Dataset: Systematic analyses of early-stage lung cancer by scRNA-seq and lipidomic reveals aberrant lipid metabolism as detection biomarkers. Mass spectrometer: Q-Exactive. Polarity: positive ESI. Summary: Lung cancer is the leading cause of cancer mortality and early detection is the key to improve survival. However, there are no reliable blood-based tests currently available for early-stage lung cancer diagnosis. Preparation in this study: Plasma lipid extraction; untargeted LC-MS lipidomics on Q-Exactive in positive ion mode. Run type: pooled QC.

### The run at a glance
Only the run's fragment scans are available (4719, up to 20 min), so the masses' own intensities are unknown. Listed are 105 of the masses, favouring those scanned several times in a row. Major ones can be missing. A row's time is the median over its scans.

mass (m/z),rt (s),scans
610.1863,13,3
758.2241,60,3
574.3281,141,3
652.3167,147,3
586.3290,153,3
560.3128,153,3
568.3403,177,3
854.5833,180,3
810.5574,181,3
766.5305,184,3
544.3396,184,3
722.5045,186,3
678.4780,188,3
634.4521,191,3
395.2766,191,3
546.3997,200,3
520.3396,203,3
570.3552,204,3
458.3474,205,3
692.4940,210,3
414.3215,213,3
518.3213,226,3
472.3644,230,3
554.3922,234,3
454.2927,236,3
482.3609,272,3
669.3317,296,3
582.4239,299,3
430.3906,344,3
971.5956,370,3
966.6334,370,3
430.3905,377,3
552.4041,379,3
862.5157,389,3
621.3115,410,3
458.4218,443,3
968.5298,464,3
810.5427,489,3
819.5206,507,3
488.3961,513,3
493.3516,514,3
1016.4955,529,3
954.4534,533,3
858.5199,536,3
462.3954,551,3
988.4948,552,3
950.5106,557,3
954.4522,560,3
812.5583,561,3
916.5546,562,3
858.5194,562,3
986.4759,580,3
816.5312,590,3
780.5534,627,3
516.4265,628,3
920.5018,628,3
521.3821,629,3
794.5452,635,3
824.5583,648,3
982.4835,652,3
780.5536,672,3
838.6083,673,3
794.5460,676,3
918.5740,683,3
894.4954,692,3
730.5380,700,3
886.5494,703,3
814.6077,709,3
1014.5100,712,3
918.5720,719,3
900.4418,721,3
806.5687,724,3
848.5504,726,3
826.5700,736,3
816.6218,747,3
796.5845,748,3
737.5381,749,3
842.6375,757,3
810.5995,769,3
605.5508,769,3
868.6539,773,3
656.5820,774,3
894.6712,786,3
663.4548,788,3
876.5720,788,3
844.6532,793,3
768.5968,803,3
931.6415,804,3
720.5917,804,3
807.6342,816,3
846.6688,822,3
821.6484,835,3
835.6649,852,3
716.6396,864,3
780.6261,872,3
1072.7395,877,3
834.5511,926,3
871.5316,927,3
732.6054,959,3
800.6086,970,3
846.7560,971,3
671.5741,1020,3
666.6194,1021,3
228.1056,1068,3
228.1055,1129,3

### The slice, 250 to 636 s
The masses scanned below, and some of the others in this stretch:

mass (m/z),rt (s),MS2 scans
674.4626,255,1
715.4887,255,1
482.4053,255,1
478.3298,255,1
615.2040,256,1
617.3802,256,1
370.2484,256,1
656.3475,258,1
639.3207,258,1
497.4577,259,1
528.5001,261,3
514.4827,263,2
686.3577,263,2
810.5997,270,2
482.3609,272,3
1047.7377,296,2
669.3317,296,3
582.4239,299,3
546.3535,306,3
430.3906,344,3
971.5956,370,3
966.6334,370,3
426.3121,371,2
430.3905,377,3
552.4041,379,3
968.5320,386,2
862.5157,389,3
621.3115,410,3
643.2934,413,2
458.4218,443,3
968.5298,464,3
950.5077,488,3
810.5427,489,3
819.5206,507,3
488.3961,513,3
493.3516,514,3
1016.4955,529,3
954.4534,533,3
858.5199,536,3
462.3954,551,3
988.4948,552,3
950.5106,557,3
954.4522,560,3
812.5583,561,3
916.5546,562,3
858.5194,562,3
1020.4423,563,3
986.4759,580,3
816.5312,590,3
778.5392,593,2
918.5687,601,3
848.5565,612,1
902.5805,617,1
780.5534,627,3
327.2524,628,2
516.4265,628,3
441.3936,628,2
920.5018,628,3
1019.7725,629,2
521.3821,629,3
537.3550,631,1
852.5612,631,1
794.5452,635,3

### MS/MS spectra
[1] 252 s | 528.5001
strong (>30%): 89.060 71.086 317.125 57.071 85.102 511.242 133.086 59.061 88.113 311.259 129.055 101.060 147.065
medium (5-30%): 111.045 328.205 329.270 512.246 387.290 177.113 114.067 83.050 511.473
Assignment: Best ion formula, uncertain: C32H66NO4+. Confidence 0.76.
Peaks: 57.071 C4H9+; 71.086 C5H11+; 83.050 C5H7O+; 85.102 C6H13+; 101.060 C5H9O2+; 111.045 C6H7O2+; 129.055 C6H9O3+; 147.065 C6H11O4+; 329.270 C19H37O4+ (loss of C13H29N); 511.473 C32H63O4+ (loss of NH3)

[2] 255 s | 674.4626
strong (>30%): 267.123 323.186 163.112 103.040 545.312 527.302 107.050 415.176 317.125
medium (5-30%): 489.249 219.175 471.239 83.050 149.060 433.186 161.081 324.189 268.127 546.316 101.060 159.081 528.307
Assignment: Likely CC(C)(C)c1cc(CCC(=O)OCC(CO)(CO)COC(=O)CCc2cc(C(C)(C)C)c(O)c(C(C)(C)C)c2)cc(C(C)(C)C)c1O (C39H60O8, [M+NH4]+). Confidence 0.74.
Peaks: 83.050 C5H7O+; 101.060 C5H9O2+; 103.040 C4H7O3+; 107.050 C7H7O+ hydroxybenzyl; 149.060 C9H9O2+; 159.081 C11H11O+; 161.081 C7H13O4+; 163.112 C11H15O+; 219.175 C15H23O+ (*Cc1cc(C(C)(C)C)c(O)c(C(C)(C)C)c1); 267.123 C14H19O5+; 317.125 C14H21O8+; 323.186 C18H27O5+; 433.186 C23H29O8+; 489.249 C27H37O8+ (loss of C12H27N); 545.312 C31H45O8+ (loss of C8H19N)
Possible structures for C39H60O8 [M+NH4]+ (probability): CC(C)(C)c1cc(CCC(=O)OCC(CO)(CO)COC(=O)CCc2cc(C(C)(C)C)c(O)c(C(C)(C)C)c2)cc(C(C)(C)C)c1O, p=0.74; none of these, p=0.26

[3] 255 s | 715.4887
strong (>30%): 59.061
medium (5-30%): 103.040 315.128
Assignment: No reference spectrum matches. No formula scored well. Low-mass fragments fit 103.040 C4H7O3+, 59.061 C2H7N2+.

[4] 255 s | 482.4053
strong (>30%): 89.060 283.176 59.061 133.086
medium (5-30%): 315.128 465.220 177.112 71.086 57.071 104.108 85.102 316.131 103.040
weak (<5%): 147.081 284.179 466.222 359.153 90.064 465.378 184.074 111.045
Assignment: Ion C25H56NO7+, likely [M+NH4]+ of C25H52O7; structure open. Confidence 0.72.
Peaks: 57.071 C4H9+; 71.086 C5H11+; 85.102 C6H13+; 103.040 C4H7O3+; 147.081 C10H11O+; 283.176 C12H27O7+ (loss of C13H29N)
Possible structures for C25H52O7 [M+NH4]+ (probability): CCCCCCCCCCCCCOCCOCCOCCOCCOCCOCCO, p=0.12; CCCCCCCCCCCC(C)OCCOCCOCCOCCOCCOCCO (in silico), p=0.06; CCCCCCCC(CCCCC)OCCOCCOCCOCCOCCOCCO, p=0.04; none of these, p=0.78

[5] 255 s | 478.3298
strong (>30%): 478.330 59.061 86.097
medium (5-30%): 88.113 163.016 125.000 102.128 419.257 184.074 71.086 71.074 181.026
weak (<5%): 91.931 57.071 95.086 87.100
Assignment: The ion is C24H49NO6P+. Confidence 0.98.
Peaks: 57.071 C4H9+; 71.086 C5H11+; 86.097 C5H12N+; 88.113 C5H14N+; 102.128 C6H16N+; 125.000 C2H6O4P+; 163.016 C5H8O4P+; 181.026 C5H10O5P+; 419.257 C21H40O6P+ (loss of C3H9N); 478.330 C24H49NO6P+ (precursor)

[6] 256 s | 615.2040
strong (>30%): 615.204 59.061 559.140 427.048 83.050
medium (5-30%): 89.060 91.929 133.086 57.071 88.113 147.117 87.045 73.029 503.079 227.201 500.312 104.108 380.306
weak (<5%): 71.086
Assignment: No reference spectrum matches. Tentative formulas, best first: C26H35N2O15+ 0.08. Precursor loses C4H8 to 559.140. Low-mass fragments fit 104.108 C5H14NO+, 89.060 C4H9O2+, 88.113 C5H14N+, 87.045 C4H7O2+, 73.029 C3H5O2+, 71.086 C5H11+, 59.061 C2H7N2+, 57.071 C4H9+.

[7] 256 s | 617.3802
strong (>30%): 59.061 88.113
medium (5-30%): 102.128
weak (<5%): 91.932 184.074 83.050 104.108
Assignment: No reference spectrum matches. No formula scored well. Low-mass fragments fit 102.128 C6H16N+, 88.113 C5H14N+, 59.061 C2H7N2+.

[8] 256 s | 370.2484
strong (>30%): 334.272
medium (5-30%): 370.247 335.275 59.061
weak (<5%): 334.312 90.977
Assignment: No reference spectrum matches. No formula scored well. Precursor loses HCl to 334.272. Low-mass fragments fit 59.061 C2H7N2+.

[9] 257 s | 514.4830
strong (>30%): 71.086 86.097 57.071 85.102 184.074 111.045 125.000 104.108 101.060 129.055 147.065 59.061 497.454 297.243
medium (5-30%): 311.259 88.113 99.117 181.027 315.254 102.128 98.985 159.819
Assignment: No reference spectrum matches. Tentative formulas, best first: C31H64NO4+ 0.67. Assuming C31H64NO4+: peaks explained: 315.254 C18H35O4+, 147.065 C6H11O4+, 129.055 C6H9O3+, 111.045 C6H7O2+, 101.060 C5H9O2+, 99.117 C7H15+, 85.102 C6H13+, 71.086 C5H11+, 57.071 C4H9+.

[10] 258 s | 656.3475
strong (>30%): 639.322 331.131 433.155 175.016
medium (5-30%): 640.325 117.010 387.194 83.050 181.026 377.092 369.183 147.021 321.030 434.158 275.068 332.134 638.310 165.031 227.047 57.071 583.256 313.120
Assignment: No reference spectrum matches. No formula scored well. Precursor loses NH3 to 639.322. Low-mass fragments fit 57.071 C4H9+.

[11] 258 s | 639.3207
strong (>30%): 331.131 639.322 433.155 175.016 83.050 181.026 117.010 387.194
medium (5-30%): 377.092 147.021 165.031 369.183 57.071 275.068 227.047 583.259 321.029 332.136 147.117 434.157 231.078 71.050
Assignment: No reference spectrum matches. No formula scored well. Precursor loses C4H8 to 583.259. Low-mass fragments fit 57.071 C4H9+.

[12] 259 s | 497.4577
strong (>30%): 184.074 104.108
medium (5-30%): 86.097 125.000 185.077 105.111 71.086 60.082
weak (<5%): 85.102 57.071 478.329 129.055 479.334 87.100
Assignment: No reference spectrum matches. No formula scored well. Low-mass fragments fit 104.108 C5H14NO+, 86.097 C5H12N+, 71.086 C5H11+, 60.082 C3H10N+.

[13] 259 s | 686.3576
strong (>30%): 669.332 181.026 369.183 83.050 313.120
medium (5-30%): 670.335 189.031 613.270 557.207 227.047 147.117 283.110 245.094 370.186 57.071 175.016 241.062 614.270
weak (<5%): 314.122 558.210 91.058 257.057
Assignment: Ion C34H58NO9P2+, likely [M+NH4]+ of C34H54O9P2; structure open. Confidence 0.79.
Peaks: 57.071 C4H9+; 83.050 C5H7O+; 147.117 C11H15+; 175.016 C6H8O4P+; 181.026 C5H10O5P+; 189.031 C7H10O4P+; 227.047 C10H12O4P+; 241.062 C11H14O4P+; 245.094 C11H18O4P+; 283.110 C14H20O4P+; 313.120 C15H22O5P+; 369.183 C19H30O5P+; 557.207 C26H39O9P2+ (loss of C8H19N); 613.270 C30H47O9P2+ (loss of C4H11N); 669.332 C34H55O9P2+ (loss of NH3)

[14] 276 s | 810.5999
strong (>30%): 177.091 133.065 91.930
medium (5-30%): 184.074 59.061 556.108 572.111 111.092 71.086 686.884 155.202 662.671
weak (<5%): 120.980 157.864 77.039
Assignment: Ion C46H85NO8P+, likely [M+H]+ of C46H84NO8P; structure open. Confidence 0.96.
Peaks: 71.086 C5H11+; 77.039 C6H5+; 133.065 C9H9O+; 177.091 C11H13O2+

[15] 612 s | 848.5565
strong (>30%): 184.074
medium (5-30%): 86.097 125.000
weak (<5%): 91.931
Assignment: Lipid PC 38:4 (C46H84NO8P, [M+K]+); chains and positions are not fixed. Another ion of the same compound would help confirm this. Confidence 0.91.
Peaks: 86.097 C5H12N+

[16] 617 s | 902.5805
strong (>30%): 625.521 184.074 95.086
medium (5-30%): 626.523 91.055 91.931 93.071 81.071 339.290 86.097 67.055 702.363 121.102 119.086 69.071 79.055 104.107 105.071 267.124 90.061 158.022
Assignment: Fragments are those of a phosphatidylinositol. Mass fits PI 38:5, C47H81O13P, as [M+NH4]+.
Peaks: 67.055 C5H7+; 69.071 C5H9+; 79.055 C6H7+; 81.071 C6H9+; 91.055 C7H7+; 93.071 C7H9+; 95.086 C7H11+; 105.071 C8H9+; 119.086 C9H11+; 121.102 C9H13+; 158.022 C2H9NO5P+; 267.124 C14H19O5+; 339.290 C21H39O3+; 702.363 C34H57NO12P+

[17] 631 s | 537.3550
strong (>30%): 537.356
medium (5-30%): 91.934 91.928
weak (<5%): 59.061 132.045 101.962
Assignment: Best ion formula, uncertain: C29H54KO6+. Another ion of the same compound would help confirm this.

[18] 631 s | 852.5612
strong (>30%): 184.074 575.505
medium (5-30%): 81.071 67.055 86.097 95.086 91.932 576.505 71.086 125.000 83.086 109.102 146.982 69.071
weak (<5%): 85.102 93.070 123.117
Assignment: The ion is C43H83NO13P+. A better scan would help confirm this. Confidence 0.95.
Peaks: 67.055 C5H7+; 69.071 C5H9+; 71.086 C5H11+; 81.071 C6H9+; 83.086 C6H11+; 85.102 C6H13+; 93.070 C7H9+; 95.086 C7H11+; 109.102 C8H13+; 125.000 C2H6O4P+; 575.505 C37H67O4+

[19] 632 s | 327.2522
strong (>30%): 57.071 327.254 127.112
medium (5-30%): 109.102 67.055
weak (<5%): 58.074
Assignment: Best ion formula, uncertain: C19H35O4+.
Peaks: 57.071 C4H9+; 67.055 C5H7+; 109.102 C8H13+; 127.112 C8H15O+; 327.254 C19H35O4+ (precursor)

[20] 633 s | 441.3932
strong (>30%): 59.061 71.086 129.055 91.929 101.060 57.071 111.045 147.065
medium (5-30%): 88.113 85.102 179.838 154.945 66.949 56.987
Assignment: Ion C27H53O4+, likely [M+H]+ of C27H52O4; structure open. Confidence 0.89.
Peaks: 57.071 C4H9+; 71.086 C5H11+; 85.102 C6H13+; 101.060 C5H9O2+; 111.045 C6H7O2+; 129.055 C6H9O3+; 147.065 C6H11O4+
Possible structures for C27H52O4 [M+H]+ (probability): CCCCCCCCCCCCCOC(=O)CCCCC(=O)OCCCCCCCC (in silico), p=0.14; none of these, p=0.86

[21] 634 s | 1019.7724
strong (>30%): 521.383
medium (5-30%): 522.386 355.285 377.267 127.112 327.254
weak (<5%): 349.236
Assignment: The ion is C58H108NaO12+. Some main peaks are unassigned, so the spectrum may be mixed.

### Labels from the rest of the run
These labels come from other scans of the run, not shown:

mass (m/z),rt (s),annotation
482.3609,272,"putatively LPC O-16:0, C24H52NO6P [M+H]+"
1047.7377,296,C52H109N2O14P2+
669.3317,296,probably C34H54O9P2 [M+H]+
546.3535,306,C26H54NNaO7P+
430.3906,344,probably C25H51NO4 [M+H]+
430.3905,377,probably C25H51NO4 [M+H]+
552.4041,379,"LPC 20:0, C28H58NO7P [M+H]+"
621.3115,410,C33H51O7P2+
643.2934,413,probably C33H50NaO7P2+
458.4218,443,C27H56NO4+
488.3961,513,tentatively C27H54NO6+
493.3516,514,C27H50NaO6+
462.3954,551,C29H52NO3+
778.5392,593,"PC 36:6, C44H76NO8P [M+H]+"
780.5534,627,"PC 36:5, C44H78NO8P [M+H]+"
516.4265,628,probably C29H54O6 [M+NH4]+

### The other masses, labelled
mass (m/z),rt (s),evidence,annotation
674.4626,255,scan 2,"likely CC(C)(C)c1cc(CCC(=O)OCC(CO)(CO)COC(=O)CCc2cc(C(C)(C)C)c(O)c(C(C)(C)C)c2)cc(C(C)(C)C)c1O, C39H60O8 [M+NH4]+, usually a lab contaminant"
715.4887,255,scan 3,unlabelled
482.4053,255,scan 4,probably C25H52O7 [M+NH4]+
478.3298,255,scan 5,C24H49NO6P+
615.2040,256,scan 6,unlabelled
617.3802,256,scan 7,unlabelled
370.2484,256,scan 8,unlabelled
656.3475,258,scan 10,unlabelled
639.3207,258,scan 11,unlabelled
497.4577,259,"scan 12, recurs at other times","unlabelled (perhaps background, or a peak's tail)"
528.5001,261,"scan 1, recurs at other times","tentatively C32H66NO4+ (perhaps background, or a peak's tail)"
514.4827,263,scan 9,unlabelled
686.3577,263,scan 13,probably C34H54O9P2 [M+NH4]+
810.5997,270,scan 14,probably C46H84NO8P [M+H]+
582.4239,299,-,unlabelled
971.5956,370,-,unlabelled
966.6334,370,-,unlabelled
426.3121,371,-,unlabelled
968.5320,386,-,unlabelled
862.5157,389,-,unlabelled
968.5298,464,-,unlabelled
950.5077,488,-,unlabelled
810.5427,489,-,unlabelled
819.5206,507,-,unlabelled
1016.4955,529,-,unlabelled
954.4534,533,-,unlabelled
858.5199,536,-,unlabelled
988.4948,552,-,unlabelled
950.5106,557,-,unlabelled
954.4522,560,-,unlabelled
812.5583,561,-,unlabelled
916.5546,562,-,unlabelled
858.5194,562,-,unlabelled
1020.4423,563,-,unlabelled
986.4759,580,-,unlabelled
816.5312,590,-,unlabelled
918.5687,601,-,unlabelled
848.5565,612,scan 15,"likely PC 38:4, C46H84NO8P [M+K]+"
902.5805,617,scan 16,"PI 38:5, C47H81O13P [M+NH4]+"
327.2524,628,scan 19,tentatively C19H35O4+
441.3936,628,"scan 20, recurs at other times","probably C27H52O4 [M+H]+ (perhaps background, or a peak's tail)"
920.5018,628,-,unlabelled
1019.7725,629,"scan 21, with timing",probably [2M+Na]+ of the molecule that gives 516.4265 (C29H54O6)
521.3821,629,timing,probably [M+Na]+ of the molecule that gives 516.4265 (C29H54O6)
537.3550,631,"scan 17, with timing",probably [M+K]+ of the molecule that gives 516.4265 (C29H54O6)
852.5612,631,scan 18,probably C43H83NO13P+
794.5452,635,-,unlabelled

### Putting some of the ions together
- At 628 s, 4 masses probably come from one molecule, C29H54O6: 516.4265 [M+NH4]+, 521.3821 [M+Na]+, 537.3550 [M+K]+ and 1019.7725 [2M+Na]+.